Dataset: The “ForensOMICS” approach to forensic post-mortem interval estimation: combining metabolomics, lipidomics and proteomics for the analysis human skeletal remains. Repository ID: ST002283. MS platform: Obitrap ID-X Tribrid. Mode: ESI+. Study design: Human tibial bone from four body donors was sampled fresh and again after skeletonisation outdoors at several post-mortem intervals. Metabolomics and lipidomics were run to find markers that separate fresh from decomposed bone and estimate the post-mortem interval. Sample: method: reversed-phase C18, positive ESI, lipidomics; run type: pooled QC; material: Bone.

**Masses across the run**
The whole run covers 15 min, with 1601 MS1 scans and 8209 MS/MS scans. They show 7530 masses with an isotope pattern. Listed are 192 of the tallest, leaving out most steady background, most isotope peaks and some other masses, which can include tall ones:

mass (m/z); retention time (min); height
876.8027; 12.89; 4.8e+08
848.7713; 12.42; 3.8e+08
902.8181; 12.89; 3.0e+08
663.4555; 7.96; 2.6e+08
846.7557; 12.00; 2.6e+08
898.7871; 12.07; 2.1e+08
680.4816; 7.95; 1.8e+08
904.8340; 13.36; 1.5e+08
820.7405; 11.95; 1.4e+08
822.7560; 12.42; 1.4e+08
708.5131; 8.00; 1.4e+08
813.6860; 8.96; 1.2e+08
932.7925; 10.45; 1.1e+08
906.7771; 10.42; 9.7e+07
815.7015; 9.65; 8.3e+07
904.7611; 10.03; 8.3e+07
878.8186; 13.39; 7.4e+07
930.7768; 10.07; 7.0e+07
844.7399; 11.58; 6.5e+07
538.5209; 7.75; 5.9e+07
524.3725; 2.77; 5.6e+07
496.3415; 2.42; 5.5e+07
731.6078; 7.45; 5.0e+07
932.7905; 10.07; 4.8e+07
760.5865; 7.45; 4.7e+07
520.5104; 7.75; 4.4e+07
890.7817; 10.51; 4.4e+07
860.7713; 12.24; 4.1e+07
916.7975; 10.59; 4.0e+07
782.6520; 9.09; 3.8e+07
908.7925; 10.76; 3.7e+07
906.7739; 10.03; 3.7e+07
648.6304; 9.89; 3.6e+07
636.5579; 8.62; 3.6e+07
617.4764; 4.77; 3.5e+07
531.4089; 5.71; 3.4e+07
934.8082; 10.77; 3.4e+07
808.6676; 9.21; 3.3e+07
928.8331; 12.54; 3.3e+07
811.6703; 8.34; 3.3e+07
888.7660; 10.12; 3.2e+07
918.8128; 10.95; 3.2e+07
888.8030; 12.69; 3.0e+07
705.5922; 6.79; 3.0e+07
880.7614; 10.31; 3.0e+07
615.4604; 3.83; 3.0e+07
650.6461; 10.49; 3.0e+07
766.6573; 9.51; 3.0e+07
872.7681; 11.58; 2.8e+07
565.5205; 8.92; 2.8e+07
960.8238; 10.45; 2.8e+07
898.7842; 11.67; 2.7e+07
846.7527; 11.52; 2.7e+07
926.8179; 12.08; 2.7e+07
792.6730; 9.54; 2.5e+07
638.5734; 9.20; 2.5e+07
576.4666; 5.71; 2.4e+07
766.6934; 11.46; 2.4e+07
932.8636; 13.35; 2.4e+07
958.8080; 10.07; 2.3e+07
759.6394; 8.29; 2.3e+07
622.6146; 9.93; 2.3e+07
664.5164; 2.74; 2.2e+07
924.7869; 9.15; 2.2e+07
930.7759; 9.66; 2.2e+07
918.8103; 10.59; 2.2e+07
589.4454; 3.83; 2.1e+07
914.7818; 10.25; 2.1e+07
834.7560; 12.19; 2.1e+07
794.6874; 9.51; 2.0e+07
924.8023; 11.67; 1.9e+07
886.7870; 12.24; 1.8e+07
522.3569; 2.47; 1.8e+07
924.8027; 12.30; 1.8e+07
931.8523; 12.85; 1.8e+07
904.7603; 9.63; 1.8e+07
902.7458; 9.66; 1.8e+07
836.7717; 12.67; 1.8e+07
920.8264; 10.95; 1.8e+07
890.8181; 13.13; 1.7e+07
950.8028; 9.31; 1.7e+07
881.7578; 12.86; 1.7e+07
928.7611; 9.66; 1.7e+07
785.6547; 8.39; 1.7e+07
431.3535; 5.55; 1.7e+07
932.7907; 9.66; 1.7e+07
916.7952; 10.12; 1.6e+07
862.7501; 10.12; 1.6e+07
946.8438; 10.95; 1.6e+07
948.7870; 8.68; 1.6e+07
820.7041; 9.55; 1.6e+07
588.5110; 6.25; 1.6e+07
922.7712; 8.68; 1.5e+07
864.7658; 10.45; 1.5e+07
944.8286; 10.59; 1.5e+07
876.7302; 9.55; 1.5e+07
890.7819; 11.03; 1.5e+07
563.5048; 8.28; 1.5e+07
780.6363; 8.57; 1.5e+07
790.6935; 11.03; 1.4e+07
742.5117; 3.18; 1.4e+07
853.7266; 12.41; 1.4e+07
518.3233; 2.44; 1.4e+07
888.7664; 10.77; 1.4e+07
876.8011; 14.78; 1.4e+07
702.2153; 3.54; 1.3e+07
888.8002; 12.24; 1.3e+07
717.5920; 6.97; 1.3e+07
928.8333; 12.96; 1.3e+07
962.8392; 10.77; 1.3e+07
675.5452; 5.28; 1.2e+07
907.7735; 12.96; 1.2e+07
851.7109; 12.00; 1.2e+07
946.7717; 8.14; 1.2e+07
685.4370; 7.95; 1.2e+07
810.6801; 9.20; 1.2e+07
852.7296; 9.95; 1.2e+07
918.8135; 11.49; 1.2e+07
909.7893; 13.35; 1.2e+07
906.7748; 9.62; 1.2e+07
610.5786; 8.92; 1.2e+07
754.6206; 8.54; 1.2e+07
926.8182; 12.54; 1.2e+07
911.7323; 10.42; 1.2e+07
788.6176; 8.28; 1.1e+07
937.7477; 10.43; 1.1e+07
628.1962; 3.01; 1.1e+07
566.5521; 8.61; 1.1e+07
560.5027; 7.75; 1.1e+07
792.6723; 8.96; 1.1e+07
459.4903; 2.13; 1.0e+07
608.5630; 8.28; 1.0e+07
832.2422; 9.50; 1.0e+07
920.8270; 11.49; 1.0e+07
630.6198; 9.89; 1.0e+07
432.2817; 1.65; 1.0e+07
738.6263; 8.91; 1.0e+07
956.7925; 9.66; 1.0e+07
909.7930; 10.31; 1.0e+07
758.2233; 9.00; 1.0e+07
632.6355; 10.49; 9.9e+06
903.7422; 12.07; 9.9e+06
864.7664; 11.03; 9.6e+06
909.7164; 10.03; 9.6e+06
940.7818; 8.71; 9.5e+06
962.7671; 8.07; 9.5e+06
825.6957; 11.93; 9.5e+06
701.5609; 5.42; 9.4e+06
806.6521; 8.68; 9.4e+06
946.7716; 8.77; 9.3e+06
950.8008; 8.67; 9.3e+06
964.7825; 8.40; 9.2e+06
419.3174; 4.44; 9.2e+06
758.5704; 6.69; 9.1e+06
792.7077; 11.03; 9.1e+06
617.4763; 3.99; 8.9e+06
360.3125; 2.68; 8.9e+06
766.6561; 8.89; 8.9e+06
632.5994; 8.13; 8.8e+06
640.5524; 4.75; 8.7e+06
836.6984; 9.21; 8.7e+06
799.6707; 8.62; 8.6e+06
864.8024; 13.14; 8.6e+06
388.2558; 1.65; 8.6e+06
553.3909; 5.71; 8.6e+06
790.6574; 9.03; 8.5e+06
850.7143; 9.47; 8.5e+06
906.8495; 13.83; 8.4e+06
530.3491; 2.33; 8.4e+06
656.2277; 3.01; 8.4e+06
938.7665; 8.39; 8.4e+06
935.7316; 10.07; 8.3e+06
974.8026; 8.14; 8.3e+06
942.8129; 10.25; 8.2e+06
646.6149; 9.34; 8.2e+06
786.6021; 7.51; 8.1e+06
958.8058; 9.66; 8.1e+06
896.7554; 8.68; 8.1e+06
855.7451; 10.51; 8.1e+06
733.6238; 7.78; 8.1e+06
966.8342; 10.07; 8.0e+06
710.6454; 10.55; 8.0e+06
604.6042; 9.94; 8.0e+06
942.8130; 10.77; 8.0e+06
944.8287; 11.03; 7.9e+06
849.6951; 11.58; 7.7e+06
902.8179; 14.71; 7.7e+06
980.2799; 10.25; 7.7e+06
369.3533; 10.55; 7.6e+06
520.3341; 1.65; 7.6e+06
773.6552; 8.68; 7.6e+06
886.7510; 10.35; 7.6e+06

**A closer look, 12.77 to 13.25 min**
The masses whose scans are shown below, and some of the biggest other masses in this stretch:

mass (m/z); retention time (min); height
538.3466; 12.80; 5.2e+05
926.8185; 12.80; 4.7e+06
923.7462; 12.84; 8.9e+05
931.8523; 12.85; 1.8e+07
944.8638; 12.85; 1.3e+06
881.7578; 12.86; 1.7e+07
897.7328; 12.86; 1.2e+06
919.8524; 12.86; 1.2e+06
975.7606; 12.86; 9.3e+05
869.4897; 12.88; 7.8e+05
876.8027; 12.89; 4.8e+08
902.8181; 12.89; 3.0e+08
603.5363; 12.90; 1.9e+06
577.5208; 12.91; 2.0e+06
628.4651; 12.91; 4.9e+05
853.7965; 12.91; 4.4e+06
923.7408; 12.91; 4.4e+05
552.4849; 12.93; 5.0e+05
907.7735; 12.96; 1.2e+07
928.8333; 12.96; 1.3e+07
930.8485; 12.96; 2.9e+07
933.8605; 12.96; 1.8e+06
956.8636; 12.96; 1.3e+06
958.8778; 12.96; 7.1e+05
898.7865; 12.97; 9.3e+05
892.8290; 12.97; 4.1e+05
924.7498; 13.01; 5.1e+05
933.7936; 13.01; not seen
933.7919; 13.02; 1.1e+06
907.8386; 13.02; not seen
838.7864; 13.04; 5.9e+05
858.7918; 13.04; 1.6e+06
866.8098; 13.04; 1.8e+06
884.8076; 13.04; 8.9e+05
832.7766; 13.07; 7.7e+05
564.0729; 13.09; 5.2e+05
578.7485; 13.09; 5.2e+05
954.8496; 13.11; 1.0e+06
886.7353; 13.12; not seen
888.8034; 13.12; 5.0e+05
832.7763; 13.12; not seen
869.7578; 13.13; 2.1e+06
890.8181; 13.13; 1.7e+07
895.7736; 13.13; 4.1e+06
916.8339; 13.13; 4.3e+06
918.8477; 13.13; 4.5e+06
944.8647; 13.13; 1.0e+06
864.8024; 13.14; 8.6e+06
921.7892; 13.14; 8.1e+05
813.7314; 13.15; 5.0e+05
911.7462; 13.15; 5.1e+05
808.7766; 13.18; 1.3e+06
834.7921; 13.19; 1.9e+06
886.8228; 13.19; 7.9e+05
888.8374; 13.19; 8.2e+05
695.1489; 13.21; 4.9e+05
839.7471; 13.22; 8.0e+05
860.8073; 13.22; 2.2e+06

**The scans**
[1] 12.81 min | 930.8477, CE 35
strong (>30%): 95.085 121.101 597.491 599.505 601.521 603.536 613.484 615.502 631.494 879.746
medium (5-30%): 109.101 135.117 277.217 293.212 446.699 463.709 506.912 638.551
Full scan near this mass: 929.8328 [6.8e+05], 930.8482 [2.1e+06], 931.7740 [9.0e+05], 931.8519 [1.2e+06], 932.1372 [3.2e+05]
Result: Tentative composition C59H112NO6+.

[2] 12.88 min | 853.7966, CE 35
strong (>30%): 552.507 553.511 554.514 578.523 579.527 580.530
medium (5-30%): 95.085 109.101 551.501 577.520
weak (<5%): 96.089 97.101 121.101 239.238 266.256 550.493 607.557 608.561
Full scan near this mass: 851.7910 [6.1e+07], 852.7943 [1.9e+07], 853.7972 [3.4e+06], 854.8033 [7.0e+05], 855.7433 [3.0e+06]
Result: The ion is C52H105N2O6+. Another ion of the same compound would help confirm this.

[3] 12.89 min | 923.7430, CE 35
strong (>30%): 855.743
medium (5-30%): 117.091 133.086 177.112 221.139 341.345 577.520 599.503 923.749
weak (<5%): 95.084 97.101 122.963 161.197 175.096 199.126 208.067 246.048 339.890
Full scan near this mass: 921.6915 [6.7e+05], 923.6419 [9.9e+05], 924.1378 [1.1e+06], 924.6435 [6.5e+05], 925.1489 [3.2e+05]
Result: Tentative composition C57H104KO6+.
Peak assignments: 923.749: precursor; 855.743: C55H99O6+ (loss of C2H5K); 599.503: C39H67O4+; 577.520: C37H69O4+; 117.091: C6H13O2+

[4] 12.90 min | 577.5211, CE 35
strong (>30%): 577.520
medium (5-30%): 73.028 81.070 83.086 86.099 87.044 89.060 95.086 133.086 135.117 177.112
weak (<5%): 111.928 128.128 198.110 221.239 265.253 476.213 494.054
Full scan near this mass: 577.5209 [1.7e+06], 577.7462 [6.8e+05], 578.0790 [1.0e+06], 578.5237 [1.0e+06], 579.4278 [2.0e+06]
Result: C37H69O4+; most likely C37H70O5 as [M+H-H2O]+. No structure assigned.
Peak assignments: 577.520: precursor; 265.253: C18H33O+; 135.117: C10H15+; 95.086: C7H11+; 87.044: C4H7O2+; 83.086: C6H11+; 81.070: C6H9+; 73.028: C3H5O2+

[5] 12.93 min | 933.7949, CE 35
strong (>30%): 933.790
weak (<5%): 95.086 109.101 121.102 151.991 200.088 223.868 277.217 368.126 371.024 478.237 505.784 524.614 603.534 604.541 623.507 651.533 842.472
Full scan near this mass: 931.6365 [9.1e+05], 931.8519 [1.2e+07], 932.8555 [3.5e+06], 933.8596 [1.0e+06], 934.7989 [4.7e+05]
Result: Tentative composition C61H105O6+. This scan alone may not settle the call.

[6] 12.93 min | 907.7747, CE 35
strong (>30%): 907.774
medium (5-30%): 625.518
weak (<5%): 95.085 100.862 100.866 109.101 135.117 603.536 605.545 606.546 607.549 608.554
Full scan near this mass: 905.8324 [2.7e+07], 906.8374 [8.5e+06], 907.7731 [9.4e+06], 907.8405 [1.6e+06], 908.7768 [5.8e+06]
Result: Tentative composition C57H104NaO6+.
Peak assignments: 907.774: precursor; 603.536: C39H71O4+; 135.117: C10H15+; 109.101: C8H13+; 95.085: C7H11+

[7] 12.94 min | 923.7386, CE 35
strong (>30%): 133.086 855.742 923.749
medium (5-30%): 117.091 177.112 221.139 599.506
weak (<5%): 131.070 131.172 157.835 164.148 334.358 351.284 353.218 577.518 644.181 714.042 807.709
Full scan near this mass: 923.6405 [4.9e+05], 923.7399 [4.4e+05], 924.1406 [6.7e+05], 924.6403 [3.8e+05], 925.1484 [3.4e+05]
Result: Low-mass fragments fit 117.091 C6H13O2+. The spectrum may be mixed.

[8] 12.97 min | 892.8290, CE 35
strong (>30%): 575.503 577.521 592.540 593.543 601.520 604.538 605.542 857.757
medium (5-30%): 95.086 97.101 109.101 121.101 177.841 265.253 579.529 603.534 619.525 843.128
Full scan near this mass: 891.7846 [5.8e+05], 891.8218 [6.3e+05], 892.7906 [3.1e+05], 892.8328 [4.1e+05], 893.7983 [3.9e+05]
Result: Tentative composition C56H108NO6+. The selected precursor is its M+2 isotope peak.

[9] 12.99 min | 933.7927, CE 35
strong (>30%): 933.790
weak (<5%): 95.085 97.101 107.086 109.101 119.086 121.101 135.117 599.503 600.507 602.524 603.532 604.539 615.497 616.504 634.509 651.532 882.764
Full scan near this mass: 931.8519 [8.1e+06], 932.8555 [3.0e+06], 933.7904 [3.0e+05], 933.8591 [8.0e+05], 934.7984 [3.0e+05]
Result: Tentative composition C59H106NaO6+. The spectrum may be mixed.
Peak assignments: 933.790: precursor; 651.532: C41H72NaO4+; 603.532: C37H72NaO4+; 135.117: C10H15+; 121.101: C9H13+; 119.086: C9H11+; 109.101: C8H13+; 107.086: C8H11+; 97.101: C7H13+; 95.085: C7H11+

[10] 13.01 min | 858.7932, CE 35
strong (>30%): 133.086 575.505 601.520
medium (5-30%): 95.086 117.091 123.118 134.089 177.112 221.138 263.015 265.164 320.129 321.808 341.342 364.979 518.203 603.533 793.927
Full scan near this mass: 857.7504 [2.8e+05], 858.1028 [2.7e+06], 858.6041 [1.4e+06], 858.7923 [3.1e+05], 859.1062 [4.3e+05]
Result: Tentative composition C55H104NO5+. The spectrum may be mixed.
Peak assignments: 603.533: C39H71O4+; 601.520: C39H69O4+; 575.505: C37H67O4+; 341.342: C22H45O2+; 123.118: C9H15+; 117.091: C6H13O2+; 95.086: C7H11+

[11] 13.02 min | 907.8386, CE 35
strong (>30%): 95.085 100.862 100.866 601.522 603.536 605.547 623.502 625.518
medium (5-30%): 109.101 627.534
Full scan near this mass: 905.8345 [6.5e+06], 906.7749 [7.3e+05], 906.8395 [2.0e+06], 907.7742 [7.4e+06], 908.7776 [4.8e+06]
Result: Low-mass fragments fit 109.101 C8H13+, 95.085 C7H11+.

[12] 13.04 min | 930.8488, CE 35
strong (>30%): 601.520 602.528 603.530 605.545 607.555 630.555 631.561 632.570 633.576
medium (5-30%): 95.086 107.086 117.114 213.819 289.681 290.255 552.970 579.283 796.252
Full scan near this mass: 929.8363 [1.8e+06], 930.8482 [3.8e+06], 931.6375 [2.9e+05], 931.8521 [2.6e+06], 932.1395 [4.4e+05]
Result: The ion is C59H112NO6+.

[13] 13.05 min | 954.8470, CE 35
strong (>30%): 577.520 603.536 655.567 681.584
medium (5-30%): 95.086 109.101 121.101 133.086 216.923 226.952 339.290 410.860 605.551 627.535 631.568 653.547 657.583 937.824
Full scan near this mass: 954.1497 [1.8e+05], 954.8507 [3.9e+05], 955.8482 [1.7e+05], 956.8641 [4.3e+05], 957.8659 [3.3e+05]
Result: C61H112NO6+; most likely C61H108O6 as [M+NH4]+. No structure assigned.
Peak assignments: 937.824: C61H109O6+ (loss of NH3); 681.584: C45H77O4+; 657.583: C43H77O4+; 655.567: C43H75O4+; 631.568: C41H75O4+; 627.535: C41H71O4+; 605.551: C39H73O4+; 603.536: C39H71O4+; 577.520: C37H69O4+; 339.290: C21H39O3+; 121.101: C9H13+; 109.101: C8H13+; 95.086: C7H11+

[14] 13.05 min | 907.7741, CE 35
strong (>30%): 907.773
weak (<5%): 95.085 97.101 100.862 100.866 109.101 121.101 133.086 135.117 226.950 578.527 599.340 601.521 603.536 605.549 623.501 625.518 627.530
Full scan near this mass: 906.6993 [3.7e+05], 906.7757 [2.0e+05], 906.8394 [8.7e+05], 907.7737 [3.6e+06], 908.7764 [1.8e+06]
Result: Tentative composition C57H104NaO6+.
Peak assignments: 907.773: precursor; 627.530: C39H72NaO4+; 623.501: C39H68NaO4+; 603.536: C39H71O4+; 601.521: C39H69O4+; 135.117: C10H15+; 121.101: C9H13+; 109.101: C8H13+; 97.101: C7H13+; 95.085: C7H11+

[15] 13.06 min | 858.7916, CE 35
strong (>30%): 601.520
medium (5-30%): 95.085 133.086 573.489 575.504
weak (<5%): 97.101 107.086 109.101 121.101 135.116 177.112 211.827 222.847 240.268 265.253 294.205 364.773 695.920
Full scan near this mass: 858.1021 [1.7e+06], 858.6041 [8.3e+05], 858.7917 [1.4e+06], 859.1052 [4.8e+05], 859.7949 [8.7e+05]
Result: Tentative composition C55H104NO5+.
Peak assignments: 601.520: C39H69O4+; 575.504: C37H67O4+; 573.489: C37H65O4+; 95.085: C7H11+

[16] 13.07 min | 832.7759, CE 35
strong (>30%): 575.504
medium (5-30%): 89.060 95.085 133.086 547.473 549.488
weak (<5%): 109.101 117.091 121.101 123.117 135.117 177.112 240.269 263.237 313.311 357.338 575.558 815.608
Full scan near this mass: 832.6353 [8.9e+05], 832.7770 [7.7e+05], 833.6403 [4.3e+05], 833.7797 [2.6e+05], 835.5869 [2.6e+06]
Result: C53H102NO5+; most likely C53H98O5 as [M+NH4]+. No structure assigned. The spectrum may be mixed.
Peak assignments: 575.504: C37H67O4+; 549.488: C35H65O4+; 547.473: C35H63O4+; 240.269: C16H34N+; 109.101: C8H13+; 95.085: C7H11+

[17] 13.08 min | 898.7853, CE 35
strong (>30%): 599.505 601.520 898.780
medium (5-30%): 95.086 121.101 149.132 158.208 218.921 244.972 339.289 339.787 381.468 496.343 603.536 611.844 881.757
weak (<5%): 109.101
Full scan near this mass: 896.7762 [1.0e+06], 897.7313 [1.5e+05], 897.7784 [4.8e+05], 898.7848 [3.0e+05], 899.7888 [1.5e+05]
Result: Low-mass fragments fit 121.101 C9H13+, 95.086 C7H11+.

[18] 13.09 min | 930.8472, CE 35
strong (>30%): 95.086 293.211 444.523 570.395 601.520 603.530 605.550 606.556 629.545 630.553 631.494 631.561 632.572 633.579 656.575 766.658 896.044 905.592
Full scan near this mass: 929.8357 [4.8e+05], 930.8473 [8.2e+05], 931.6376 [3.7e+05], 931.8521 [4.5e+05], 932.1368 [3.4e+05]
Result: The ion is C59H112NO6+.

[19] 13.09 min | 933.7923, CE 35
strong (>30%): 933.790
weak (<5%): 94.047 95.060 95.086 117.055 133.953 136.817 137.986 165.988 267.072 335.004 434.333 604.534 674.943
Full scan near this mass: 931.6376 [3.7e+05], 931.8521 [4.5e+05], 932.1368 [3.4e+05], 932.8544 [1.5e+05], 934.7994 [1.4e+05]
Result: Tentative composition C61H105O6+. This scan alone may not settle the call.

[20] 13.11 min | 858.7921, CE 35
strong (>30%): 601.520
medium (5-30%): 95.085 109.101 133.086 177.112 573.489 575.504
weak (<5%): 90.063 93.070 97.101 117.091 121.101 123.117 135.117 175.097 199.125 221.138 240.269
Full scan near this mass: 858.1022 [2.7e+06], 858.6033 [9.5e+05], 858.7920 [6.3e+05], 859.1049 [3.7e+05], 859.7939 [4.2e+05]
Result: Tentative composition C55H104NO5+. The spectrum may be mixed.
Peak assignments: 601.520: C39H69O4+; 575.504: C37H67O4+; 573.489: C37H65O4+; 117.091: C6H13O2+; 109.101: C8H13+; 95.085: C7H11+

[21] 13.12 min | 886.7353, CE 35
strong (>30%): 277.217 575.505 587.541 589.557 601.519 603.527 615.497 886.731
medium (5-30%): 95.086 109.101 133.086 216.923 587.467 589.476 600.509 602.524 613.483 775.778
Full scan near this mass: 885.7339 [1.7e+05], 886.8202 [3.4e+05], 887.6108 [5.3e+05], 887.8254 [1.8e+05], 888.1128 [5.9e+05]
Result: Low-mass fragments fit 109.101 C8H13+, 95.086 C7H11+.

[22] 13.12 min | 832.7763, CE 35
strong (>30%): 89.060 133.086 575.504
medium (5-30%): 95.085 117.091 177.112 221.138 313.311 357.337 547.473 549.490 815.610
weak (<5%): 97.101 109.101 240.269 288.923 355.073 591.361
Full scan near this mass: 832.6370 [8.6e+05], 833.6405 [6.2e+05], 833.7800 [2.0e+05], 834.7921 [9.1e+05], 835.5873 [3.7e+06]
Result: C53H102NO5+; most likely C53H98O5 as [M+NH4]+. No structure assigned. Likely class: Glycerolipids.
Peak assignments: 575.504: C37H67O4+; 549.490: C35H65O4+; 547.473: C35H63O4+; 357.337: C22H45O3+; 313.311: C20H41O2+; 117.091: C6H13O2+; 95.085: C7H11+

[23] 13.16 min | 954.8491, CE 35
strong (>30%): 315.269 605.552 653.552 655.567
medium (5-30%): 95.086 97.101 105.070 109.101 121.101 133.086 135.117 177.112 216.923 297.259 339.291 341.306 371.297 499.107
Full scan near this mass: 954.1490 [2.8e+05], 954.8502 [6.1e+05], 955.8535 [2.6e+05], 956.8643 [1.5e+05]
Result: [M+NH4]+ of TG 58:5, C61H108O6 (rule-based lipid annotation).
Peak assignments: 655.567: C43H75O4+; 653.552: C43H73O4+; 605.552: C39H73O4+; 341.306: C21H41O3+; 339.291: C21H39O3+; 315.269: C22H35O+; 297.259: C22H33+; 135.117: C10H15+; 121.101: C9H13+; 109.101: C8H13+; 105.070: C8H9+; 97.101: C7H13+; 95.086: C7H11+

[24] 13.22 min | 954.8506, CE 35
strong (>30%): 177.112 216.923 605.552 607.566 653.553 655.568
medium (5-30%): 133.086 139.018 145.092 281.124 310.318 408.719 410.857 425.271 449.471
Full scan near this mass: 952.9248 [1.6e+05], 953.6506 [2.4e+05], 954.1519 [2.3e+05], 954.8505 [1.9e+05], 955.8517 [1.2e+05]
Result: The ion is C61H112NO6+.
Peak assignments: 655.568: C43H75O4+; 653.553: C43H73O4+; 607.566: C39H75O4+; 605.552: C39H73O4+; 449.471: C31H61O+

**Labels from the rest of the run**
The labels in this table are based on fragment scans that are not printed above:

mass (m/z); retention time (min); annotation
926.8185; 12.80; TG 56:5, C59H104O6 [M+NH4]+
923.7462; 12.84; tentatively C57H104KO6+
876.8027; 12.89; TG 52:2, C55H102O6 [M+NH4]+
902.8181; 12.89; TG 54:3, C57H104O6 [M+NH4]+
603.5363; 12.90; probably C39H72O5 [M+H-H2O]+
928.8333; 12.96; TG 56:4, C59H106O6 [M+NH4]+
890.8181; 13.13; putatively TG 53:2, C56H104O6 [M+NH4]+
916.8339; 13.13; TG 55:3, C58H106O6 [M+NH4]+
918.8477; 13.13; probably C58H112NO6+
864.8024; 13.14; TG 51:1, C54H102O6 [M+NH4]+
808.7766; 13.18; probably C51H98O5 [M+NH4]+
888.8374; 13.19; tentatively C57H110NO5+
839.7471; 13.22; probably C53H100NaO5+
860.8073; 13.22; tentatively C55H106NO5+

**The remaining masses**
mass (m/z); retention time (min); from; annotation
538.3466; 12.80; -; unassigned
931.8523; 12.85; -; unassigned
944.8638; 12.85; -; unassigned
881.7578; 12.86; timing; probably [M+Na]+ of the molecule that gives 876.8027 (TG 52:2)
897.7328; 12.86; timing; probably [M+K]+ of the molecule that gives 876.8027 (TG 52:2)
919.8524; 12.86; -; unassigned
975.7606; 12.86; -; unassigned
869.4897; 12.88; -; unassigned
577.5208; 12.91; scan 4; probably C37H70O5 [M+H-H2O]+
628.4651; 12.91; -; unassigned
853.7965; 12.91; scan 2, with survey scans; probably an isotope peak of 850.7871, and not the ion that its scan alone suggests
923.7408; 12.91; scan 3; tentatively C57H104KO6+
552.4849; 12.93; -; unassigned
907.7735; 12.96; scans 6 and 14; tentatively C57H104NaO6+
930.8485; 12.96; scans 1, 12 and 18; tentatively C59H112NO6+
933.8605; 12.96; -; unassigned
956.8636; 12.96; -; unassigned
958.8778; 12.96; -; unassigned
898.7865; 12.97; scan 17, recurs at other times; unassigned (perhaps background, or a peak's tail)
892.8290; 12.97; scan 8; perhaps an isotope peak of C56H108NO6+
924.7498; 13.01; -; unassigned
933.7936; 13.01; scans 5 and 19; tentatively C61H105O6+ (not in the survey scan, so doubtful)
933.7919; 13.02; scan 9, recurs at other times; tentatively C59H106NaO6+ (the spectrum may be mixed) (perhaps background, or a peak's tail)
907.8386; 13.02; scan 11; unassigned
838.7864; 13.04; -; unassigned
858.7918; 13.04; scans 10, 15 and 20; tentatively C55H104NO5+ (the spectrum may be mixed)
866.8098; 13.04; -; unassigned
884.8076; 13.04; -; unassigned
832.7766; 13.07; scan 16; probably C53H98O5 [M+NH4]+ (the spectrum may be mixed)
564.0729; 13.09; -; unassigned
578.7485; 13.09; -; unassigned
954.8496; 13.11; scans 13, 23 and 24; TG 58:5, C61H108O6 [M+NH4]+
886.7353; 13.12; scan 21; unassigned
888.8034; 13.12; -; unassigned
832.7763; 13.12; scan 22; probably C53H98O5 [M+NH4]+ (not in the survey scan, so doubtful)
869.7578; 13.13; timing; probably [M+Na]+ of the molecule that gives 864.8024 (TG 51:1)
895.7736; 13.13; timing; probably [M+Na]+ of the molecule that gives 890.8181 (putatively TG 53:2)
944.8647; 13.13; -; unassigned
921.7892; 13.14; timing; probably [M+Na]+ of the molecule that gives 916.8339 (TG 55:3)
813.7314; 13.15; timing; probably [M+Na]+ of the molecule that gives 808.7766 (C51H98O5)
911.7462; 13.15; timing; probably [M+K]+ of the molecule that gives 890.8181 (putatively TG 53:2)
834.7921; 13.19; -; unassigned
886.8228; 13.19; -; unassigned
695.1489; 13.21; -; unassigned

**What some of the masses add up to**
- At 12.89 min, 3 masses probably come from one molecule, TG 52:2 (C55H102O6): 876.8027 [M+NH4]+, 881.7578 [M+Na]+ and 897.7328 [M+K]+.
- At 13.13 min, 3 masses probably come from one molecule, putatively TG 53:2 (C56H104O6): 890.8181 [M+NH4]+, 895.7736 [M+Na]+ and 911.7462 [M+K]+.
- At 13.13 min, 2 masses probably come from one molecule, TG 55:3 (C58H106O6): 916.8339 [M+NH4]+ and 921.7892 [M+Na]+.
- At 13.14 min, 2 masses probably come from one molecule, TG 51:1 (C54H102O6): 864.8024 [M+NH4]+ and 869.7578 [M+Na]+.
- At 13.18 min, 2 masses probably come from one molecule, C51H98O5: 808.7766 [M+NH4]+ and 813.7314 [M+Na]+.